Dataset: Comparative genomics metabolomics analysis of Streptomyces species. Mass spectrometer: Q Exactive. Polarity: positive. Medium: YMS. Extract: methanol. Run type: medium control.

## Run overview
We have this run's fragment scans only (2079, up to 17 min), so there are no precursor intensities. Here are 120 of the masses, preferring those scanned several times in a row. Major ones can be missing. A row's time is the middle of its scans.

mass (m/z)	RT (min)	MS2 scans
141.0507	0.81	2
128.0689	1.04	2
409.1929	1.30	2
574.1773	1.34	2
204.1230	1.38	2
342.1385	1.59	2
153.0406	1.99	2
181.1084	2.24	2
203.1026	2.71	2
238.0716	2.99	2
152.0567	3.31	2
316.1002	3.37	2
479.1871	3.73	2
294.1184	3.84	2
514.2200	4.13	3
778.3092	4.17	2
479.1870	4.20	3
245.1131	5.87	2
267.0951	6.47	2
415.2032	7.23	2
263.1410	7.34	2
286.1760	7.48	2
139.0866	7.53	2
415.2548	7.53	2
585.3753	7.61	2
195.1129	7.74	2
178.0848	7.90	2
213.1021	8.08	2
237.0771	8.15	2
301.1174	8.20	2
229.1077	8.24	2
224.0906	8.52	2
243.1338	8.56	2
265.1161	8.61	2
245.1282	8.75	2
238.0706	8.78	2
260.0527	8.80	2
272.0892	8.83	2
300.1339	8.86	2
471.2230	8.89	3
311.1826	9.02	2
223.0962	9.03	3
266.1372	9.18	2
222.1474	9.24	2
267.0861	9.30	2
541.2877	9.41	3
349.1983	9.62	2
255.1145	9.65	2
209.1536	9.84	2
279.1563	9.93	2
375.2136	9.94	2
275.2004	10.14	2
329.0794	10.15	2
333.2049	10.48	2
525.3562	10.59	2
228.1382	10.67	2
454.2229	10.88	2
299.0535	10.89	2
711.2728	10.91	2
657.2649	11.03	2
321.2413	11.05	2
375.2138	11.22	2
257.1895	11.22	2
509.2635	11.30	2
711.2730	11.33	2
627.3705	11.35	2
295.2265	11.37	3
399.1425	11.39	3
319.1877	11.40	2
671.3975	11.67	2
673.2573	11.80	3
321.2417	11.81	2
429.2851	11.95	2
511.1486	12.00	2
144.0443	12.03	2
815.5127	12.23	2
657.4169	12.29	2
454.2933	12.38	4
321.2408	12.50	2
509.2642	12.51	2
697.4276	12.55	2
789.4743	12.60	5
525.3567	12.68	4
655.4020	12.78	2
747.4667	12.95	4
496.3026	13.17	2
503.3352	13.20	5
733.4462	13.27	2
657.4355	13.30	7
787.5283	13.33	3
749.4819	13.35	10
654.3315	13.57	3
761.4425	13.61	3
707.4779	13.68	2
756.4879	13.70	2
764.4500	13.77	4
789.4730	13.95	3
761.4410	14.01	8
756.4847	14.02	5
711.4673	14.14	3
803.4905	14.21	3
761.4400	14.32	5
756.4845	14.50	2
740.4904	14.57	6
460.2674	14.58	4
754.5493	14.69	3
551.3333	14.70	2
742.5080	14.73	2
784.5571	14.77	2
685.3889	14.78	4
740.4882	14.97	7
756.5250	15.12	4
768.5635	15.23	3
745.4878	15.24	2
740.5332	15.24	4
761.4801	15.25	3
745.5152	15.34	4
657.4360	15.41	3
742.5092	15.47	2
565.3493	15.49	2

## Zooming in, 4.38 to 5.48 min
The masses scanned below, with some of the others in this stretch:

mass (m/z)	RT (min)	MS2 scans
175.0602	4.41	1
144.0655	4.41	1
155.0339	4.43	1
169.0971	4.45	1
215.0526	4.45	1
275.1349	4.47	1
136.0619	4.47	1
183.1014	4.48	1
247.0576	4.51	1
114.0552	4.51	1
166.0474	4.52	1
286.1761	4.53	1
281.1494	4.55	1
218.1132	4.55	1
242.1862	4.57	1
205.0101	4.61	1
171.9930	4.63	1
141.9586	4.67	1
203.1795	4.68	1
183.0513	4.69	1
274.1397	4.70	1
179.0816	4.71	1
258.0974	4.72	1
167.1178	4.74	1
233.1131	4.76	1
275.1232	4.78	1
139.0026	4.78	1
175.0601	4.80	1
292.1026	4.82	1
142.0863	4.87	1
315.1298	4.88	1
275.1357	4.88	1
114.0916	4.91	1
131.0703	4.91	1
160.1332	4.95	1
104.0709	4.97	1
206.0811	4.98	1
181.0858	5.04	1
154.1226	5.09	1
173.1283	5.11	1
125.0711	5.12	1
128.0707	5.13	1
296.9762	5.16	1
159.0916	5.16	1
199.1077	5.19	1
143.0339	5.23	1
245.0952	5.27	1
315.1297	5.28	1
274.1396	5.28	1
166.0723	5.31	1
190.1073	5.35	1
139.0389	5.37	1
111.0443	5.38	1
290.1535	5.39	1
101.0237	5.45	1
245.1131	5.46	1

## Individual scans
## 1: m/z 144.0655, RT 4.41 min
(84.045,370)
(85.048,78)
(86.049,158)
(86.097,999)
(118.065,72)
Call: Composition C6H10NO3+; not identified further. Some main peaks are unassigned, so the spectrum may be mixed.

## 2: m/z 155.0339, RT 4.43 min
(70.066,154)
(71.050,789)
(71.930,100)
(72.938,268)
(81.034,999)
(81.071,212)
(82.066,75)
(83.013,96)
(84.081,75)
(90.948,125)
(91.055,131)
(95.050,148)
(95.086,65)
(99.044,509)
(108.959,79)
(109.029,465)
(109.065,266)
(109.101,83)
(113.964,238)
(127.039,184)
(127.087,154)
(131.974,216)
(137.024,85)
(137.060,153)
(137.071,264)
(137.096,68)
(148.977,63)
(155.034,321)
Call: Neutral losses: CO to 127.039, CH2O2 to 109.029, C2H2O3 to 81.034. Small ions: 127.039 C6H7O3+, 109.029 C6H5O2+, 99.044 C5H7O2+, 95.050 C6H7O+, 81.034 C5H5O+. No confident formula. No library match.

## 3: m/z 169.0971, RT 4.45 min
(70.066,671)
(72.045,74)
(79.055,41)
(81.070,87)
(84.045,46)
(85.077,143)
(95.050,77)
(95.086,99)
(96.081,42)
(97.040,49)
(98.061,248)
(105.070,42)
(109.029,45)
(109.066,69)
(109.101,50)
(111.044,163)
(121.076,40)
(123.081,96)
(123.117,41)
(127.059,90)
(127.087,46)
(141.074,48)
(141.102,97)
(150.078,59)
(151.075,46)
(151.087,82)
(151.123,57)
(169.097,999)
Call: [M+H]+ of C8H12N2O2; best candidate, uncertain: Cyclo(-Ala-Pro), CC1N=C(O)C2CCCN2C1=O. Confidence 0.59.
Possible structures for C8H12N2O2 [M+H]+ (probability):
- Cyclo(-Ala-Pro), CC1N=C(O)C2CCCN2C1=O, p=0.59
- something else, p=0.41
Peak assignments:
- 70.066: C4H8N+ (C4H5NO2 lost)
- 72.045: C3H6NO+ (C5H7NO lost)
- 79.055: C6H7+ (C2H6N2O2 lost)
- 81.070: C6H9+ (C2H4N2O2 lost)
- 84.045: C4H6NO+ (C4H7NO lost)
- 85.077: C4H9N2+ (C4H4O2 lost)
- 95.050: C6H7O+ (C2H6N2O lost)
- 95.086: C7H11+ (CH2N2O2 lost)
- 96.081: C6H10N+ (C2H3NO2 lost)
- 97.040: C4H5N2O+ (C4H8O lost)
- 98.061: C5H8NO+ (C3H5NO lost)
- 109.029: C6H5O2+ (C2H8N2 lost)
- 109.066: C7H9O+ (CH4N2O lost)
- 111.044: C6H7O2+ (C2H6N2 lost)
- 121.076: C7H9N2+ (CH4O2 lost)
- 127.087: C6H11N2O+ (C2H2O lost)
- 141.102: C7H13N2O+ (CO lost)
- 151.087: C8H11N2O+ (H2O lost)
- 169.097: C8H13N2O2+ precursor

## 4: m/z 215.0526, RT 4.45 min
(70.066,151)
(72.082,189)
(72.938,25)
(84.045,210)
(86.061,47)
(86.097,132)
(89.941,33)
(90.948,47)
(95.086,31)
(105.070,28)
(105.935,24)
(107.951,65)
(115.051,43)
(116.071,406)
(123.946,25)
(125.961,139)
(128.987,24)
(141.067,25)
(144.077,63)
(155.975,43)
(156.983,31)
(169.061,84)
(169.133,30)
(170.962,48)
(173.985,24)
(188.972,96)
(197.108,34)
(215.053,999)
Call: Small ions: 169.061 C7H9N2O3+, 144.077 C5H10N3O2+, 84.045 C4H6NO+. Often a marker: 84.045 (glutamate or glutamine fragment); isomers are possible. No confident formula. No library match.

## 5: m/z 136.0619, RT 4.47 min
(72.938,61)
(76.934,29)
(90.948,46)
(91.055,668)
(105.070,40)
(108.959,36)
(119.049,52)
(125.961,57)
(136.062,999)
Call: Composition C5H6N5+; not identified further.

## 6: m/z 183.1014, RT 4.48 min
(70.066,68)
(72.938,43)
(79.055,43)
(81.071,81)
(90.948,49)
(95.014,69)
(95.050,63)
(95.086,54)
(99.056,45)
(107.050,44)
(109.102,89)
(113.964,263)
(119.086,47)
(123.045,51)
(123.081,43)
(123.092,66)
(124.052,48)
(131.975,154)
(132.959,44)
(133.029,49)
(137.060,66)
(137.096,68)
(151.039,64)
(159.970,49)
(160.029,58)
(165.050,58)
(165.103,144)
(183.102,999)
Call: Neutral losses: CH2O2 to 137.096, C2H6O to 137.060, CH2O2 + H2O to 119.086, C2H2O3 to 109.102. Small ions: 137.096 C9H13O+, 123.092 C7H11N2+, 123.081 C8H11O+, 123.045 C7H7O2+, 109.102 C8H13+, 107.050 C7H7O+. No confident formula. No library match.

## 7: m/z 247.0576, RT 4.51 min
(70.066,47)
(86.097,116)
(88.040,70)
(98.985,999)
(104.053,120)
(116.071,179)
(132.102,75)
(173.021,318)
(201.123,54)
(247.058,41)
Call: Small ions: 116.071 C5H10NO2+, 88.040 C3H6NO2+, 86.097 C5H12N+. No confident formula. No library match.

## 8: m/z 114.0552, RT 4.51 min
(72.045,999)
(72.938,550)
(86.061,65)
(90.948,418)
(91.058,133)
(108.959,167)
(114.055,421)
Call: Composition C5H8NO2+; not identified further. A better scan would help confirm this.

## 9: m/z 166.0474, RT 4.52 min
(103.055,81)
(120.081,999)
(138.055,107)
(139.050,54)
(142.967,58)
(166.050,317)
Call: Best ion formula, uncertain: C8H8NO3+. Some main peaks are unassigned, so the spectrum may be mixed.

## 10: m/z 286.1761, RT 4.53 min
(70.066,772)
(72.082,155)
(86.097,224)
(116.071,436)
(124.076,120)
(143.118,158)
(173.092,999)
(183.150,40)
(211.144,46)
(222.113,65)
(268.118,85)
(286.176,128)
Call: [M+H]+ of C13H23N3O4; a weak lead is Ile-Pro-Gly, CCC(C)C(N)C(=O)N1CCCC1C(=O)NCC(=O)O or something close to it. Confidence 0.50.
Peak assignments:
- 70.066: C4H8N+
- 72.082: C4H10N+
- 86.097: C5H12N+
- 116.071: C5H10NO2+ (C8H14N2O2 lost)
- 124.076: C7H10NO+ (C6H14N2O3 lost)
- 143.118: C7H15N2O+ (C6H9NO3 lost)
- 173.092: C7H13N2O3+ (C6H11NO lost)
- 183.150: C10H19N2O+ (C3H5NO3 lost)
- 211.144: C11H19N2O2+ (C2H5NO2 lost)
- 222.113: C12H16NO3+
- 286.176: C13H24N3O4+ precursor

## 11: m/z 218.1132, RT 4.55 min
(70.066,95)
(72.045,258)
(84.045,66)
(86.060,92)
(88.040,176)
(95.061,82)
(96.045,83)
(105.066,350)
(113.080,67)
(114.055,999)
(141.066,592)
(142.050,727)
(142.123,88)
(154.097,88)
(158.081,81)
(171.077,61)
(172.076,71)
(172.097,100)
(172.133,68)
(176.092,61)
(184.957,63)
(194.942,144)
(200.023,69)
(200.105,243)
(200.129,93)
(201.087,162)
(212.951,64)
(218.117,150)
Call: C8H16N3O4+; most likely C8H15N3O4 as [M+H]+. No structure assigned. Confidence 0.97.
Peak assignments:
- 70.066: C4H8N+ (C4H8N2O4 lost)
- 72.045: C3H6NO+ (C5H10N2O3 lost)
- 84.045: C4H6NO+ (C4H10N2O3 lost)
- 86.060: C4H8NO+ (C4H8N2O3 lost)
- 88.040: C3H6NO2+ (C5H10N2O2 lost)
- 95.061: C5H7N2+ (C3H9NO4 lost)
- 96.045: C5H6NO+ (C3H10N2O3 lost)
- 105.066: C3H9N2O2+ (C5H7NO2 lost)
- 114.055: C5H8NO2+ (C3H8N2O2 lost)
- 141.066: C6H9N2O2+ (C2H7NO2 lost)
- 142.050: C6H8NO3+ (C2H8N2O lost)
- 154.097: C7H12N3O+ (CH2O2 + H2O lost)
- 158.081: C7H12NO3+ (CH4N2O lost)
- 171.077: C7H11N2O3+ (CH5NO lost)
- 176.092: C7H14NO4+ (CH2N2 lost)
- 201.087: C8H13N2O4+ (NH3 lost)

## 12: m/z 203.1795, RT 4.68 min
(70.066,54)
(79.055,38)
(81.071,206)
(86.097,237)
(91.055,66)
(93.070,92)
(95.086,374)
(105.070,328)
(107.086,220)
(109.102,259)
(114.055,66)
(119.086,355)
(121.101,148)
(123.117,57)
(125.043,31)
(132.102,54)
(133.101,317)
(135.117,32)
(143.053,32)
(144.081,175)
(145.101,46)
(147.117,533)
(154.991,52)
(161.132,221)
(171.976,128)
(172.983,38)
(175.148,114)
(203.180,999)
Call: Neutral losses: C2H4 to 175.148, C3H6 to 161.132, C4H8 to 147.117. Small ions: 161.132 C12H17+, 147.117 C11H15+, 145.101 C11H13+, 135.117 C10H15+, 133.101 C10H13+, 123.117 C9H15+, 121.101 C9H13+, 119.086 C9H11+, 109.102 C8H13+, 107.086 C8H11+, 105.070 C8H9+, 95.086 C7H11+, 93.070 C7H9+, 91.055 C7H7+, 81.071 C6H9+, 79.055 C6H7+. No confident formula. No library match.

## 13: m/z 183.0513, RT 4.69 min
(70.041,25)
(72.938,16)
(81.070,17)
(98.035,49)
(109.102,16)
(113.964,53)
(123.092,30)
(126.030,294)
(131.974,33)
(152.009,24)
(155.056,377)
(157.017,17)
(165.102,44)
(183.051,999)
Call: C6H7N4O3+; most likely C6H6N4O3 as [M+H]+. No structure assigned. Confidence 0.97.
Possible structures for C6H6N4O3 [M+H]+ (probability):
- 1-methyluric acid, Cn1c(=O)[nH]c2[nH]c(=O)[nH]c2c1=O, p=0.44
- CN1C(=O)NC(=N)C(=NC=O)C1=O, p=0.10
- something else, p=0.46
Peak assignments:
- 98.035: C3H4N3O+ (C3H3NO2 lost)
- 126.030: C4H4N3O2+ (C2H3NO lost)
- 155.056: C5H7N4O2+ (CO lost)
- 183.051: C6H7N4O3+ precursor

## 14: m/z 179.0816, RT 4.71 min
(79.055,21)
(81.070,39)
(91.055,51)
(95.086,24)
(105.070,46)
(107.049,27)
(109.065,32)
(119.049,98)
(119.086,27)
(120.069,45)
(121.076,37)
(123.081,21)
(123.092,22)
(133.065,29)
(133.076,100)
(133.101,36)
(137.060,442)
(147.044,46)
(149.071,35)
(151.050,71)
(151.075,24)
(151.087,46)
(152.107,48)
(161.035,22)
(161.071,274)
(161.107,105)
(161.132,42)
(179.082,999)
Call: Composition C9H11N2O2+; not identified further. Confidence 0.99.
Peak assignments:
- 79.055: C6H7+ (C3H4N2O2 lost)
- 81.070: C6H9+ (C3H2N2O2 lost)
- 91.055: C7H7+ (C2H4N2O2 lost)
- 95.086: C7H11+ (C2N2O2 lost)
- 105.070: C8H9+ (CH2N2O2 lost)
- 107.049: C7H7O+ (C2H4N2O lost)
- 109.065: C7H9O+ (C2H2N2O lost)
- 119.049: C8H7O+ (CH4N2O lost)
- 120.069: C7H8N2+•
- 121.076: C7H9N2+ (C2H2O2 lost)
- 123.081: C8H11O+ (CN2O lost)
- 123.092: C7H11N2+ (C2O2 lost)
- 133.076: C8H9N2+ (CH2O2 lost)
- 137.060: C8H9O2+ (CH2N2 lost)
- 149.071: C8H9N2O+ (CH2O lost)
- 151.050: C7H7N2O2+ (C2H4 lost)
- 151.087: C8H11N2O+ (CO lost)
- 161.071: C9H9N2O+ (H2O lost)
- 179.082: C9H11N2O2+ precursor

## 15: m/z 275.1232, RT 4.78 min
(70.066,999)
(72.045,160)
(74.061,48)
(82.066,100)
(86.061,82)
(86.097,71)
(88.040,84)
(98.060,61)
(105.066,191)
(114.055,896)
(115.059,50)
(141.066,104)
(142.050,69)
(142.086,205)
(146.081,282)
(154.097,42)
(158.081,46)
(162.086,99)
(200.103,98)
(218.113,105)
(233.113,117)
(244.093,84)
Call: C11H19N2O6+; most likely C11H18N2O6 as [M+H]+. No structure assigned. Confidence 0.76. Class: Carboxylic acids and derivatives.
Peak assignments:
- 70.066: C4H8N+
- 72.045: C3H6NO+
- 74.061: C3H8NO+
- 82.066: C5H8N+ (C6H11NO6 lost)
- 86.061: C4H8NO+ (C7H11NO5 lost)
- 86.097: C5H12N+ (C6H7NO6 lost)
- 88.040: C3H6NO2+ (C8H13NO4 lost)
- 98.060: C5H8NO+ (C6H11NO5 lost)
- 105.066: C3H9N2O2+ (C8H10O4 lost)
- 114.055: C5H8NO2+ (C6H11NO4 lost)
- 141.066: C6H9N2O2+ (C5H10O4 lost)
- 142.050: C6H8NO3+ (C5H11NO3 lost)
- 142.086: C7H12NO2+ (C4H7NO4 lost)
- 146.081: C6H12NO3+ (C5H7NO3 lost)
- 158.081: C7H12NO3+ (C4H7NO3 lost)
- 233.113: C9H17N2O5+ (C2H2O lost)

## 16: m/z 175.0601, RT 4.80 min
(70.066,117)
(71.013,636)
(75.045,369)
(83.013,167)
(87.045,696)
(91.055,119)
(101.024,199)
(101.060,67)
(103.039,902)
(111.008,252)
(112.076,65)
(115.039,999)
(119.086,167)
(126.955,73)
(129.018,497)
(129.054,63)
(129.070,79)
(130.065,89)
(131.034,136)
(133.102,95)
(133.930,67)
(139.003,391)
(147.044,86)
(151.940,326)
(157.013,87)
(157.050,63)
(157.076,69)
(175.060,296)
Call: Neutral losses: C2H6O to 129.018, C2H4O2 to 115.039. Small ions: 157.050 C7H9O4+, 131.034 C5H7O4+, 129.054 C6H9O3+, 129.018 C5H5O4+, 115.039 C5H7O3+, 112.076 C6H10NO+, 103.039 C4H7O3+, 101.060 C5H9O2+, 101.024 C4H5O3+, 87.045 C4H7O2+, 83.013 C4H3O2+, 75.045 C3H7O2+, 70.066 C4H8N+. No confident formula. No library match.

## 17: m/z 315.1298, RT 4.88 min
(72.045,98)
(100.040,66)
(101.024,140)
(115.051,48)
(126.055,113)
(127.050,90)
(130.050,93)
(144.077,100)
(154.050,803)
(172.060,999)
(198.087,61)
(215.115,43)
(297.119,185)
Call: C12H19N4O6+; most likely C12H18N4O6 as [M+H]+. No structure assigned. Confidence 0.89.
Peak assignments:
- 72.045: C3H6NO+
- 100.040: C4H6NO2+
- 101.024: C4H5O3+
- 115.051: C4H7N2O2+
- 126.055: C6H8NO2+ (C6H11N3O4 lost)
- 127.050: C5H7N2O2+ (C7H12N2O4 lost)
- 130.050: C5H8NO3+ (C7H11N3O3 lost)
- 144.077: C5H10N3O2+ (C7H9NO4 lost)
- 154.050: C7H8NO3+ (C5H11N3O3 lost)
- 172.060: C7H10NO4+ (C5H9N3O2 lost)
- 198.087: C8H12N3O3+ (C4H7NO3 lost)
- 215.115: C8H15N4O3+ (C4H4O3 lost)
- 297.119: C12H17N4O5+ (H2O lost)

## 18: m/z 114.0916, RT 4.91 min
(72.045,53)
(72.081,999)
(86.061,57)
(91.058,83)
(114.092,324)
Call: C6H12NO+; most likely C6H11NO as [M+H]+. No structure assigned. Confidence 0.92.
Peak assignments:
- 72.045: C3H6NO+ (C3H6 lost)
- 72.081: C4H10N+ (C2H2O lost)
- 86.061: C4H8NO+ (C2H4 lost)
- 114.092: C6H12NO+ precursor

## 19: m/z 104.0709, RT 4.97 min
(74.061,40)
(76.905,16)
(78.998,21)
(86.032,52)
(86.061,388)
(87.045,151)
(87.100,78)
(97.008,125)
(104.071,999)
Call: Composition C4H10NO2+; not identified further. Possibly formed in the source. Confidence 0.93.
Peak assignments:
- 74.061: C3H8NO+ (CH2O lost)
- 86.061: C4H8NO+ (H2O lost)
- 87.045: C4H7O2+ (NH3 lost)
- 104.071: C4H10NO2+ precursor

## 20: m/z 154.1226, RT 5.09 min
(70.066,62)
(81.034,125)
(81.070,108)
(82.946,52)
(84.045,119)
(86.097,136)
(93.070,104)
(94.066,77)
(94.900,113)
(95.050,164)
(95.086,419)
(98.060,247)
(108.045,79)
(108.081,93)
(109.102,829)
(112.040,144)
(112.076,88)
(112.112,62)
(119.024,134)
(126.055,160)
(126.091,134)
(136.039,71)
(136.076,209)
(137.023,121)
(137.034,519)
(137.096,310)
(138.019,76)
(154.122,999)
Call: Composition C9H16NO+; not identified further. Confidence 0.99.
Peak assignments:
- 70.066: C4H8N+ (C5H8O lost)
- 81.034: C5H5O+ (C4H11N lost)
- 81.070: C6H9+ (C3H7NO lost)
- 84.045: C4H6NO+ (C5H10 lost)
- 86.097: C5H12N+ (C4H4O lost)
- 93.070: C7H9+ (C2H7NO lost)
- 94.066: C6H8N+ (C3H8O lost)
- 95.050: C6H7O+ (C3H9N lost)
- 95.086: C7H11+ (C2H5NO lost)
- 98.060: C5H8NO+ (C4H8 lost)
- 108.081: C7H10N+ (C2H6O lost)
- 109.102: C8H13+ (CH3NO lost)
- 112.076: C6H10NO+ (C3H6 lost)
- 112.112: C7H14N+ (C2H2O lost)
- 126.091: C7H12NO+ (C2H4 lost)
- 137.096: C9H13O+ (NH3 lost)
- 154.122: C9H16NO+ precursor

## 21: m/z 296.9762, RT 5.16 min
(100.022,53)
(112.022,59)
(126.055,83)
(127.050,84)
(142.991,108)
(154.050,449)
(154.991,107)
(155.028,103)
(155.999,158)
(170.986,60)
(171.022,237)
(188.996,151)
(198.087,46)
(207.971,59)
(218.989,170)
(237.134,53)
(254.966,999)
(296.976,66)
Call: Neutral losses: C2H2O to 254.966. Tentative formulas, best first: C8H10ClN2O4S2+ 0.38. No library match.

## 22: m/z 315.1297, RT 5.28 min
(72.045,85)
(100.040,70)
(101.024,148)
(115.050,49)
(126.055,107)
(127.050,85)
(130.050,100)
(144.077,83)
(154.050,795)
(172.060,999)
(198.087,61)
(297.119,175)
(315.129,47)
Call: C12H19N4O6+; most likely C12H18N4O6 as [M+H]+. No structure assigned. Confidence 0.89.
Peak assignments:
- 72.045: C3H6NO+
- 100.040: C4H6NO2+
- 101.024: C4H5O3+
- 115.050: C4H7N2O2+
- 126.055: C6H8NO2+ (C6H11N3O4 lost)
- 127.050: C5H7N2O2+ (C7H12N2O4 lost)
- 130.050: C5H8NO3+ (C7H11N3O3 lost)
- 144.077: C5H10N3O2+ (C7H9NO4 lost)
- 154.050: C7H8NO3+ (C5H11N3O3 lost)
- 172.060: C7H10NO4+ (C5H9N3O2 lost)
- 198.087: C8H12N3O3+ (C4H7NO3 lost)
- 297.119: C12H17N4O5+ (H2O lost)
- 315.129: C12H19N4O6+ precursor

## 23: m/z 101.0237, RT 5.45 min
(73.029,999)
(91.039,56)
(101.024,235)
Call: Composition C4H5O3+; not identified further. Possibly formed in the source. Confidence 0.90.
Peak assignments:
- 73.029: C3H5O2+ (CO lost)
- 101.024: C4H5O3+ precursor

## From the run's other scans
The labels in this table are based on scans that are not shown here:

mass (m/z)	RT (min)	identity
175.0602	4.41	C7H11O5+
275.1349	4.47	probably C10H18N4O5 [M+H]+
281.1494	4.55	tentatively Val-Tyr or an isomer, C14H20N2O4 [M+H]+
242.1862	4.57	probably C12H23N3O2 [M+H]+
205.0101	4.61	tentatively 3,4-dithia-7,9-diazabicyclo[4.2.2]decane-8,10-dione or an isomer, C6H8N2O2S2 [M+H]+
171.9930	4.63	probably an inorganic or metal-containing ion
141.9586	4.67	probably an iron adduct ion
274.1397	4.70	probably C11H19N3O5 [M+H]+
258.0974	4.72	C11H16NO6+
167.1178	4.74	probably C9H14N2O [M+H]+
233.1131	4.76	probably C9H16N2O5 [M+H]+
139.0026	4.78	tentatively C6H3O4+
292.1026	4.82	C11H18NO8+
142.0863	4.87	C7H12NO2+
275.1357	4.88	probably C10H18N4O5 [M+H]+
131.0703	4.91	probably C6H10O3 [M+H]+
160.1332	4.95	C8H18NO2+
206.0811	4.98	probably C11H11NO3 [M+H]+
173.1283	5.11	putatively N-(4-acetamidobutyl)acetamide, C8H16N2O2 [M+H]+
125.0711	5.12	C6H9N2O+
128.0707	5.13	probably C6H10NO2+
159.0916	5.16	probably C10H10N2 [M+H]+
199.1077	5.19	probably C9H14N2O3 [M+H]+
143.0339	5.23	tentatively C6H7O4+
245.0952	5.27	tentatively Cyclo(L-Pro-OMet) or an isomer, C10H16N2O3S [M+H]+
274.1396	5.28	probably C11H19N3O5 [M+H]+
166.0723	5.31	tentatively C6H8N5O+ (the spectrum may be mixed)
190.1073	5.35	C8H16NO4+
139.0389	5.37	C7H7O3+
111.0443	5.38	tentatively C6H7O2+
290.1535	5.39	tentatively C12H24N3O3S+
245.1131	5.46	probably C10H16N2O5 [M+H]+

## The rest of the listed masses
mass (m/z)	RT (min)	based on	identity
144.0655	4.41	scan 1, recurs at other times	probably C6H10NO3+ (the spectrum may be mixed) (perhaps background, or a peak's tail)
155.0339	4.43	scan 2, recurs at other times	no label (perhaps background, or a peak's tail)
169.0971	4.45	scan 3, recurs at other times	tentatively Cyclo(-Ala-Pro), C8H12N2O2 [M+H]+ (perhaps background, or a peak's tail)
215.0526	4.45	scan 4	no label
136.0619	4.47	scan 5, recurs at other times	probably C5H6N5+ (perhaps background, or a peak's tail)
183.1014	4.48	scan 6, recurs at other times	no label (perhaps background, or a peak's tail)
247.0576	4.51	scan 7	no label
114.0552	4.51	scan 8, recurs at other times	probably C5H8NO2+ (perhaps background, or a peak's tail)
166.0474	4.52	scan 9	tentatively C8H8NO3+ (the spectrum may be mixed)
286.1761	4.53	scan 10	tentatively Ile-Pro-Gly or an isomer, C13H23N3O4 [M+H]+
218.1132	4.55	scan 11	probably C8H15N3O4 [M+H]+
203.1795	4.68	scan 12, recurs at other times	no label (perhaps background, or a peak's tail)
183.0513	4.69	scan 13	probably C6H6N4O3 [M+H]+
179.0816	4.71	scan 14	C9H11N2O2+
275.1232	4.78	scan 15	probably C11H18N2O6 [M+H]+
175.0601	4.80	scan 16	no label
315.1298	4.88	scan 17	probably C12H18N4O6 [M+H]+
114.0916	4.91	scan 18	probably C6H11NO [M+H]+
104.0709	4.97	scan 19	C4H10NO2+
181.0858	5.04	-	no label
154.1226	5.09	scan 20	C9H16NO+
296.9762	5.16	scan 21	no label
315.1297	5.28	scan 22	probably C12H18N4O6 [M+H]+
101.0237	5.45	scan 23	probably C4H5O3+